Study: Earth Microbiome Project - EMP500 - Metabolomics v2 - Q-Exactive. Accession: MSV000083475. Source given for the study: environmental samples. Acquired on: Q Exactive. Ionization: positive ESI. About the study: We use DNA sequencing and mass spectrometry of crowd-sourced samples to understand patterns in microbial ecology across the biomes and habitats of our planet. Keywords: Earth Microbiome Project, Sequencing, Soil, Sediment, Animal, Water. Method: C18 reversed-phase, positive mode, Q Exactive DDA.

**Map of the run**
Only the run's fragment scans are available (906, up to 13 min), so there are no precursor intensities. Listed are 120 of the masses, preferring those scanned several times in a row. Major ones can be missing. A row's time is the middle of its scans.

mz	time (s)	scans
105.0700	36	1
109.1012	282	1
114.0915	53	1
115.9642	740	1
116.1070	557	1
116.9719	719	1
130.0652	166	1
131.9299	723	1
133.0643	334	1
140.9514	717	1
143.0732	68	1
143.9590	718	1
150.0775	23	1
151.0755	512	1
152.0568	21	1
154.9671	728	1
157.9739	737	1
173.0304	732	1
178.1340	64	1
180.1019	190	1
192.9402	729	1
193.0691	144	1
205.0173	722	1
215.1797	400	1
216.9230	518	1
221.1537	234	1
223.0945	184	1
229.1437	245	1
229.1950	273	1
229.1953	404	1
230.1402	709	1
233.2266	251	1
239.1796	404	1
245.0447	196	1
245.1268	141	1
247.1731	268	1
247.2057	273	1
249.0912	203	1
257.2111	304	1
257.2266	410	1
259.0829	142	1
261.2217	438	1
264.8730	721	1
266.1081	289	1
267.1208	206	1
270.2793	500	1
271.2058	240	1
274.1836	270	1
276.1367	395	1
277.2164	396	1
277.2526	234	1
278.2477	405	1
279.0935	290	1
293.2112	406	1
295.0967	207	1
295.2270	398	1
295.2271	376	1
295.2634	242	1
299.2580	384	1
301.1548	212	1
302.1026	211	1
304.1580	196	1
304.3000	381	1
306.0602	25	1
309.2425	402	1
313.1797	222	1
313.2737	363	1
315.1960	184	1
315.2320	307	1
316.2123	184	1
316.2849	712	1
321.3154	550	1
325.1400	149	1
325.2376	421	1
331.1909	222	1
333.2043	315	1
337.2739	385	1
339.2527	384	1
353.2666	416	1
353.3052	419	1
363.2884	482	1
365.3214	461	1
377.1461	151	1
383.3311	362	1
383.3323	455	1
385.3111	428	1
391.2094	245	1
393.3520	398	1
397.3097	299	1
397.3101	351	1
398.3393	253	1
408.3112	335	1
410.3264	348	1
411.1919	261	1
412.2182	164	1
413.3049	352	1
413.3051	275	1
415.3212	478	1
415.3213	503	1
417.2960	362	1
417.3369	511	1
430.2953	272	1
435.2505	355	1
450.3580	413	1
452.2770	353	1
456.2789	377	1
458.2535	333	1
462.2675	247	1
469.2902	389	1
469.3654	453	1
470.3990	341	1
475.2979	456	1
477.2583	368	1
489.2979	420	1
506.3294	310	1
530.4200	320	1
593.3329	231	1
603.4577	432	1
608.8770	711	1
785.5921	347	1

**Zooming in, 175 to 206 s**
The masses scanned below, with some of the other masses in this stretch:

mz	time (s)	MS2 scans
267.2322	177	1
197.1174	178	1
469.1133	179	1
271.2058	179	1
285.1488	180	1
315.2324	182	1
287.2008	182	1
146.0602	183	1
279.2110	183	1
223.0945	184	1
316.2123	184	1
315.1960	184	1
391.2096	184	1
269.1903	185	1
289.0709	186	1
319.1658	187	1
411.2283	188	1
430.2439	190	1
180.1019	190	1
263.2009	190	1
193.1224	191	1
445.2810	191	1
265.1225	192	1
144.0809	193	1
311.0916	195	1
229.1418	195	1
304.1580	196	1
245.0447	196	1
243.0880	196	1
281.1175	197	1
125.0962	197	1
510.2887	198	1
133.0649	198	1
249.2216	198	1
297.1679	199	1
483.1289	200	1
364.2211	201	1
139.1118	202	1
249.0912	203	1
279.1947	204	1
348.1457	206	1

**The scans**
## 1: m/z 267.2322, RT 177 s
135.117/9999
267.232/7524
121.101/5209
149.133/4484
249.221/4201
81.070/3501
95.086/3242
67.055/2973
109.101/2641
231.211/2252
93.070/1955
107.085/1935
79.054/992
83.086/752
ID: Composition C17H31O2+; not identified further. (p = 1.00).
Peaks: 67.055 C5H7+ | 79.054 C6H7+ | 81.070 C6H9+ | 83.086 C6H11+ | 93.070 C7H9+ | 95.086 C7H11+ | 107.085 C8H11+ | 109.101 C8H13+ | 135.117 C10H15+ | 149.133 C11H17+ | 231.211 C17H27+ loss of 2 H2O | 249.221 C17H29O+ loss of H2O | 267.232 C17H31O2+ (precursor)

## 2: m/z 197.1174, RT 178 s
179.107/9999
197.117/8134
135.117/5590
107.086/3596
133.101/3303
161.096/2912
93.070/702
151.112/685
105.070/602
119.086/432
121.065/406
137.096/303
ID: [M+H]+ of Loliolide (C11H16O3); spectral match. CC1(C)CC(O)CC2(C)OC(=O)C=C12.
Peaks: 93.070 C7H9+ | 105.070 C8H9+ loss of C3H8O3 | 107.086 C8H11+ loss of C3H6O3 | 119.086 C9H11+ loss of C2H6O3 | 121.065 C8H9O+ loss of C3H8O2 | 133.101 C10H13+ loss of CH2O2 + H2O | 135.117 C10H15+ loss of CH2O3 | 137.096 C9H13O+ loss of C2H4O2 | 151.112 C10H15O+ loss of CH2O2 | 161.096 C11H13O+ loss of 2 H2O | 179.107 C11H15O2+ loss of H2O | 197.117 C11H17O3+ (precursor)

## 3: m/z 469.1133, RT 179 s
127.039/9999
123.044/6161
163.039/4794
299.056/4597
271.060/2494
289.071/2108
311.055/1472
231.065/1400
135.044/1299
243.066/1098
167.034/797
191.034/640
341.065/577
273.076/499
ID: Likely formula C24H20O10 ([M+H]+, ion C24H21O10+). (p = 0.92).
Peaks: 123.044 C7H7O2+ | 127.039 C6H7O3+ | 135.044 C8H7O2+ | 163.039 C9H7O3+ | 167.034 C8H7O4+ | 191.034 C10H7O4+ | 231.065 C13H11O4+ | 243.066 C14H11O4+ | 271.060 C15H11O5+ | 273.076 C15H13O5+ | 289.071 C15H13O6+ | 299.056 C16H11O6+ | 311.055 C17H11O6+ | 341.065 C18H13O7+

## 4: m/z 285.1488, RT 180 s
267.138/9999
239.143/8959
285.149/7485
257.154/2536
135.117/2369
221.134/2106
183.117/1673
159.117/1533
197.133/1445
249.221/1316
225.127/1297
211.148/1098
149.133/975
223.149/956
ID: Composition C18H21O3+; not identified further. (p = 1.00).
Peaks: 135.117 C10H15+ | 149.133 C11H17+ | 159.117 C12H15+ | 183.117 C14H15+ | 197.133 C15H17+ loss of C3H4O3 | 211.148 C16H19+ loss of C2H2O3 | 223.149 C17H19+ loss of CH2O3 | 225.127 C16H17O+ loss of C2H4O2 | 239.143 C17H19O+ loss of CH2O2 | 257.154 C17H21O2+ loss of CO | 267.138 C18H19O2+ loss of H2O | 285.149 C18H21O3+ (precursor)

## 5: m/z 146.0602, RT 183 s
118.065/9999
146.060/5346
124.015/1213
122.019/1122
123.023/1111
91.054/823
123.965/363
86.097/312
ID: Composition C9H8NO+; not identified further. (p = 1.00).
Peaks: 91.054 C7H7+ loss of C2HNO | 118.065 C8H8N+ loss of CO | 146.060 C9H8NO+ (precursor)

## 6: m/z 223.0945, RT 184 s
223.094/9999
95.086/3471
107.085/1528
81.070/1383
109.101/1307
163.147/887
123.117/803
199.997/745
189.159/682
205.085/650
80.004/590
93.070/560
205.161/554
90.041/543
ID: Composition C10H16NaO4+; not identified further. This ion alone may not settle the call. (p = 0.92).
Peaks: 81.070 C6H9+ | 93.070 C7H9+ | 95.086 C7H11+ | 107.085 C8H11+ | 109.101 C8H13+ | 223.094 C10H16NaO4+ (precursor)

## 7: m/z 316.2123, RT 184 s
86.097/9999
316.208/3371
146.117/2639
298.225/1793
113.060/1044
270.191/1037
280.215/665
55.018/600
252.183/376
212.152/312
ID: Likely formula C16H29NO5 ([M+H]+, ion C16H30NO5+). A better scan would help confirm this. (p = 0.84).
Candidates for C16H29NO5 [M+H]+, with the chance of each: CC(C)CC(NC(=O)CCCCCCCCC(=O)O)C(=O)O (in silico): 0.08 | CCC(C)C(NC(=O)CCCCCCCCC(=O)O)C(=O)O (in silico): 0.04 | other: 0.88
Peaks: 55.018 C3H3O+ | 86.097 C5H12N+ | 113.060 C6H9O2+ | 146.117 C7H16NO2+

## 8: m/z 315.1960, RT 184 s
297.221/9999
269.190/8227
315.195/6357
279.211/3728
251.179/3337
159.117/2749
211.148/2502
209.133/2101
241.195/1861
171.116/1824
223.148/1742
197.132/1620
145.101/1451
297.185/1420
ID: Composition C20H27O3+; not identified further. (p = 1.00).
Peaks: 145.101 C11H13+ | 159.117 C12H15+ | 171.116 C13H15+ | 197.132 C15H17+ | 209.133 C16H17+ | 211.148 C16H19+ | 223.148 C17H19+ loss of C3H8O3 | 241.195 C18H25+ loss of C2H2O3 | 251.179 C19H23+ loss of CH2O2 + H2O | 269.190 C19H25O+ loss of CH2O2 | 297.185 C20H25O2+ loss of H2O | 315.195 C20H27O3+ (precursor)

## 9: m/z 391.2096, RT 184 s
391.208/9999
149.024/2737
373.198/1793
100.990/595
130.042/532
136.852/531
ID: Likely formula C20H32O6 ([M+Na]+, ion C20H32NaO6+). (p = 0.77).
Peaks: 130.042 C9H6O+• | 149.024 C8H5O3+ | 373.198 C20H30NaO5+ loss of H2O | 391.208 C20H32NaO6+ (precursor)

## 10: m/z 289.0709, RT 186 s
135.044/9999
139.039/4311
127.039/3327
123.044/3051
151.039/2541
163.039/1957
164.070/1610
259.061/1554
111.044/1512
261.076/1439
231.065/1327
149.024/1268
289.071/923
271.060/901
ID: Likely formula C15H12O6 ([M+H]+, ion C15H13O6+). (p = 0.96).
Candidates for C15H12O6 [M+H]+, with the chance of each: 2-(3,4-dihydroxyphenyl)-2H-chromene-3,5,7-triol, OC1=Cc2c(O)cc(O)cc2OC1c1ccc(O)c(O)c1: 0.12 | Oc1ccc2c(c1)OC1c3c(O)cc(O)cc3OC2C1O: 0.06 | 2-(2,6-dihydroxyphenyl)-5,7-dihydroxy-4H-chromen-3-one, O=C1Cc2c(O)cc(O)cc2OC1c1c(O)cccc1O: 0.05 | other: 0.77
Peaks: 111.044 C6H7O2+ | 123.044 C7H7O2+ | 127.039 C6H7O3+ | 135.044 C8H7O2+ | 139.039 C7H7O3+ | 149.024 C8H5O3+ | 151.039 C8H7O3+ | 163.039 C9H7O3+ | 231.065 C13H11O4+ loss of C2H2O2 | 259.061 C14H11O5+ loss of CH2O | 261.076 C14H13O5+ loss of CO | 271.060 C15H11O5+ loss of H2O | 289.071 C15H13O6+ (precursor)

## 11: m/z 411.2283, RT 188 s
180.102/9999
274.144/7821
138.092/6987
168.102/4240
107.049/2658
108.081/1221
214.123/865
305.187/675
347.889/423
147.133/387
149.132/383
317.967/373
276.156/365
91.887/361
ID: Likely formula C24H30N2O4 ([M+H]+, ion C24H31N2O4+). (p = 0.88).
Peaks: 107.049 C7H7O+ | 108.081 C7H10N+ | 138.092 C8H12NO+ | 168.102 C9H14NO2+ | 180.102 C10H14NO2+ | 214.123 C14H16NO+ | 274.144 C16H20NO3+

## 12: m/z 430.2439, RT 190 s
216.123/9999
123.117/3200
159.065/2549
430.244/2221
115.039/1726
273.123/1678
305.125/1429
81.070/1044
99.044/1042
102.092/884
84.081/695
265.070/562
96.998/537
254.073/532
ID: [M+H]+ of C21H35NO8, probably COC(=O)CCC(=O)OCCN1C(C)(C)CC(OC(=O)CCC(=O)OC)CC1(C)C. (p = 0.75).
Candidates for C21H35NO8 [M+H]+, with the chance of each: COC(=O)CCC(=O)OCCN1C(C)(C)CC(OC(=O)CCC(=O)OC)CC1(C)C: 0.75 | other: 0.25
Peaks: 81.070 C6H9+ | 84.081 C5H10N+ tetrahydropyridinium (piperidine type) | 99.044 C5H7O2+ | 102.092 C5H12NO+ | 115.039 C5H7O3+ (piece *C(=O)CCC(=O)OC) | 123.117 C9H15+ | 159.065 C7H11O4+ (piece *CCOC(=O)CCC(=O)OC) | 216.123 C10H18NO4+ | 430.244 C21H36NO8+ (precursor)

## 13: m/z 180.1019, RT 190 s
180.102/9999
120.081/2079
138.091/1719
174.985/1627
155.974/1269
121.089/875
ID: Likely formula C10H13NO2 ([M+H]+, ion C10H14NO2+). (p = 0.90).
Candidates for C10H13NO2 [M+H]+, with the chance of each: C=CCC1C(CO)=CN2C(=O)CC12: 0.22 | 1-acetyl-5,6,7,7a-tetrahydro-3H-indol-2-one, CC(=O)N1C(=O)CC2=CCCCC21: 0.03 | other: 0.75
Peaks: 120.081 C8H10N+ loss of C2H4O2 | 138.091 C8H12NO+ loss of C2H2O | 180.102 C10H14NO2+ (precursor)

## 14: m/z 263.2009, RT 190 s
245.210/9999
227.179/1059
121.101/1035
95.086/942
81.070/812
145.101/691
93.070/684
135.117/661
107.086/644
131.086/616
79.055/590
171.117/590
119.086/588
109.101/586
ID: Composition C17H27O2+; not identified further.

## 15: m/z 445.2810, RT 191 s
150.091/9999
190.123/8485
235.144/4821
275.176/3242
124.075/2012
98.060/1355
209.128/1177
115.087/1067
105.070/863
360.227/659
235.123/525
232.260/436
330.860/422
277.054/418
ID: Tentative formulas, best first: C24H37N4O4+ 0.61. Top candidate: [M+H]+ of C24H36N4O4. If C24H37N4O4+: peaks explained: 275.176 C16H23N2O2+, 235.144 C13H19N2O2+, 235.123 C16H15N2+, 209.128 C11H17N2O2+, 190.123 C12H16NO+, 150.091 C9H12NO+, 124.075 C7H10NO+, 115.087 C5H11N2O+, 105.070 C8H9+, 98.060 C5H8NO+.

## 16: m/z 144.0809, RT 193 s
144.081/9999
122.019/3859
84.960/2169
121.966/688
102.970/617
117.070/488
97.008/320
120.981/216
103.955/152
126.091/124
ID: Composition C10H10N+; not identified further. This ion alone may not settle the call.

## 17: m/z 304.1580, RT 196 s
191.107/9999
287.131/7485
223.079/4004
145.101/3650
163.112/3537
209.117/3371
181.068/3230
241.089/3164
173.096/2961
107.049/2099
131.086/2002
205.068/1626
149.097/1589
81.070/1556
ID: Composition C14H26NO4S+; not identified further. A better scan would help confirm this. (p = 0.96).
Peaks: 81.070 C6H9+ | 107.049 C7H7O+ | 131.086 C10H11+ | 145.101 C11H13+ | 149.097 C10H13O+ | 163.112 C11H15O+ | 173.096 C12H13O+ | 191.107 C12H15O2+ | 205.068 C12H13OS+ | 209.117 C12H17O3+ | 223.079 C12H15O2S+ | 241.089 C12H17O3S+ | 287.131 C14H23O4S+ loss of NH3

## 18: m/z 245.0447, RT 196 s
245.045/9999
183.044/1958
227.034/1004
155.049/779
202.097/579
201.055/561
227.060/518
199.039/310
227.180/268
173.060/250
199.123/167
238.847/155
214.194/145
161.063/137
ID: Tentatively Urolithin C, O=c1oc2cc(O)ccc2c2cc(O)c(O)cc12 (C13H8O5, [M+H]+). (p = 0.50).
Candidates for C13H8O5 [M+H]+, with the chance of each: Urolithin C, O=c1oc2cc(O)ccc2c2cc(O)c(O)cc12: 0.50 | 4,9,10-trihydroxybenzo[c]chromen-6-one, O=c1oc2c(O)cccc2c2c(O)c(O)ccc12: 0.07 | other: 0.43
Peaks: 155.049 C11H7O+ loss of C2H2O4 | 173.060 C11H9O2+ loss of C2O3 | 183.044 C12H7O2+ loss of CH2O3 | 199.039 C12H7O3+ loss of CH2O2 | 201.055 C12H9O3+ loss of CO2 | 227.034 C13H7O4+ loss of H2O | 245.045 C13H9O5+ (precursor)

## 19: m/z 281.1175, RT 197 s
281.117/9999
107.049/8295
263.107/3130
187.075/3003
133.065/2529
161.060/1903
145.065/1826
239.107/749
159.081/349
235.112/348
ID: Composition C18H17O3+; not identified further. (p = 1.00).
Candidates, with the chance of each: Enterolactone, O=C1OCC(Cc2cccc(O)c2)C1Cc1cccc(O)c1 as [M+H-H2O]+: 0.24 | O=CC(=Cc1ccc(O)cc1)CC=Cc1ccc(O)cc1 as [M+H]+: 0.09 | other: 0.67
Peaks: 107.049 C7H7O+ | 133.065 C9H9O+ | 145.065 C10H9O+ | 159.081 C11H11O+ | 161.060 C10H9O2+ | 187.075 C12H11O2+ loss of C6H6O | 235.112 C17H15O+ loss of CH2O2 | 239.107 C16H15O2+ loss of C2H2O | 263.107 C18H15O2+ loss of H2O | 281.117 C18H17O3+ (precursor)

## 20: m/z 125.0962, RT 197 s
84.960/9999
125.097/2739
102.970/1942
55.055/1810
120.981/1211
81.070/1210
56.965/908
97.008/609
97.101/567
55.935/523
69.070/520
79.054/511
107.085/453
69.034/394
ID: Likely formula C8H12O ([M+H]+, ion C8H13O+). Some main peaks are unassigned, so the spectrum may be mixed.

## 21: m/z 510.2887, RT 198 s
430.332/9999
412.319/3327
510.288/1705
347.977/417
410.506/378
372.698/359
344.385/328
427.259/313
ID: Tentative composition C27H44NO6S+. (p = 0.84). Likely class: Steroids and steroid derivatives.
Peaks: 430.332 C27H44NO3+ loss of SO3 | 510.288 C27H44NO6S+ (precursor)

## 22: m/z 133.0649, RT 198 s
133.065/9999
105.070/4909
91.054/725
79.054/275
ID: Composition C9H9O+; not identified further. (p = 1.00).
Peaks: 79.054 C6H7+ loss of C3H2O | 91.054 C7H7+ loss of C2H2O | 105.070 C8H9+ loss of CO | 133.065 C9H9O+ (precursor)

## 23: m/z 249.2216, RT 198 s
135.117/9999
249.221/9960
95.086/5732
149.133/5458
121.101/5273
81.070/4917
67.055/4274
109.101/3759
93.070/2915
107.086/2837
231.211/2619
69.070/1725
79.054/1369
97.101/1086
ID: Composition C17H29O+; not identified further. (p = 1.00).
Peaks: 67.055 C5H7+ | 69.070 C5H9+ | 79.054 C6H7+ | 81.070 C6H9+ | 93.070 C7H9+ | 95.086 C7H11+ | 97.101 C7H13+ | 107.086 C8H11+ | 109.101 C8H13+ | 135.117 C10H15+ | 149.133 C11H17+ | 231.211 C17H27+ loss of H2O | 249.221 C17H29O+ (precursor)

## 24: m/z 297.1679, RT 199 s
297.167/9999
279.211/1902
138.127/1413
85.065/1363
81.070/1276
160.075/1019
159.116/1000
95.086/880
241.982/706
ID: Tentative composition C14H26NaO5+. This spectrum alone may not be enough to confirm it.

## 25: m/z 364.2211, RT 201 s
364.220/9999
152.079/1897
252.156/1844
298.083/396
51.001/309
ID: Tentative composition C17H31N3NaO4+. (p = 0.81).
Peaks: 152.079 C5H11N3NaO+ | 252.156 C12H23NNaO3+ | 364.220 C17H31N3NaO4+ (precursor)

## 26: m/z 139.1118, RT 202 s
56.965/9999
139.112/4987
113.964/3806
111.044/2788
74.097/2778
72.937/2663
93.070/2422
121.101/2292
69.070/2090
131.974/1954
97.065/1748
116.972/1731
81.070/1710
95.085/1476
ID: Composition C9H15O+; not identified further. Some main peaks are unassigned, so the spectrum may be mixed.

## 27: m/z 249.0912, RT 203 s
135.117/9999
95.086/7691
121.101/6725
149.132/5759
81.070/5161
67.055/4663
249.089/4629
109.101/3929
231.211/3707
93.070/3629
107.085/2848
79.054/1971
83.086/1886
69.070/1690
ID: Composition C17H13O2+; not identified further. A better scan would help confirm this.

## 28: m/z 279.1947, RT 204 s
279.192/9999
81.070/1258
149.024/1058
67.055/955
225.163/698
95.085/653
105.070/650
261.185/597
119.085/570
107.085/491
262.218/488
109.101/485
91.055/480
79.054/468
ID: Losses from the precursor: H2O to 261.185, 3 H2O to 225.163. Low-mass fragments fit 119.085 C9H11+, 109.101 C8H13+, 107.085 C8H11+, 105.070 C8H9+, 95.085 C7H11+, 81.070 C6H9+, 79.054 C6H7+, 67.055 C5H7+.

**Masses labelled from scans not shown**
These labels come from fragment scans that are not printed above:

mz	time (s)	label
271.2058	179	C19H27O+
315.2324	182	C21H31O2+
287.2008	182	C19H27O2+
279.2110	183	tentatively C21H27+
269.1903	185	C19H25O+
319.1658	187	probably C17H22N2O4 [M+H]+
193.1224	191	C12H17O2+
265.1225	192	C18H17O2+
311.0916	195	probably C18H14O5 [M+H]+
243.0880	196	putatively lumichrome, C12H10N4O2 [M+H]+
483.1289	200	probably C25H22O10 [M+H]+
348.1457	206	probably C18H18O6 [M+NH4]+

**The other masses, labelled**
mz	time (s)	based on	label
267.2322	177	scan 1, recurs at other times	C17H31O2+ (perhaps background, or a peak's tail)
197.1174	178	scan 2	putatively Loliolide, C11H16O3 [M+H]+
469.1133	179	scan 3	probably C24H20O10 [M+H]+
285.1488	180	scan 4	C18H21O3+
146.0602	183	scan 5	C9H8NO+
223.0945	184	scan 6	probably C10H16NaO4+
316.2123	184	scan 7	probably C16H29NO5 [M+H]+
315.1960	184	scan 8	C20H27O3+
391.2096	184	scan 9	probably C20H32O6 [M+Na]+
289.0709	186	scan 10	probably C15H12O6 [M+H]+
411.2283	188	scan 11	probably C24H30N2O4 [M+H]+
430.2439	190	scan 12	likely COC(=O)CCC(=O)OCCN1C(C)(C)CC(OC(=O)CCC(=O)OC)CC1(C)C, C21H35NO8 [M+H]+, usually a lab contaminant
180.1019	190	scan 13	probably C10H13NO2 [M+H]+
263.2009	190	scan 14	probably C17H27O2+
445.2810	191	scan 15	unassigned
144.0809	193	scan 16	probably C10H10N+
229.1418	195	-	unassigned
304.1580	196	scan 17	probably C14H26NO4S+
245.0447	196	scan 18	tentatively Urolithin C, C13H8O5 [M+H]+
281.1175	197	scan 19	C18H17O3+
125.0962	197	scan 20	probably C8H12O [M+H]+ (the spectrum may be mixed)
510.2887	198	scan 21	tentatively C27H44NO6S+
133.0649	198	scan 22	C9H9O+
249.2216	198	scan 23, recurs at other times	C17H29O+ (perhaps background, or a peak's tail)
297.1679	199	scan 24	tentatively C14H26NaO5+
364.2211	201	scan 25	tentatively C17H31N3NaO4+
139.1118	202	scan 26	probably C9H15O+ (the spectrum may be mixed)
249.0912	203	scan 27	probably C17H13O2+
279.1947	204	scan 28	unassigned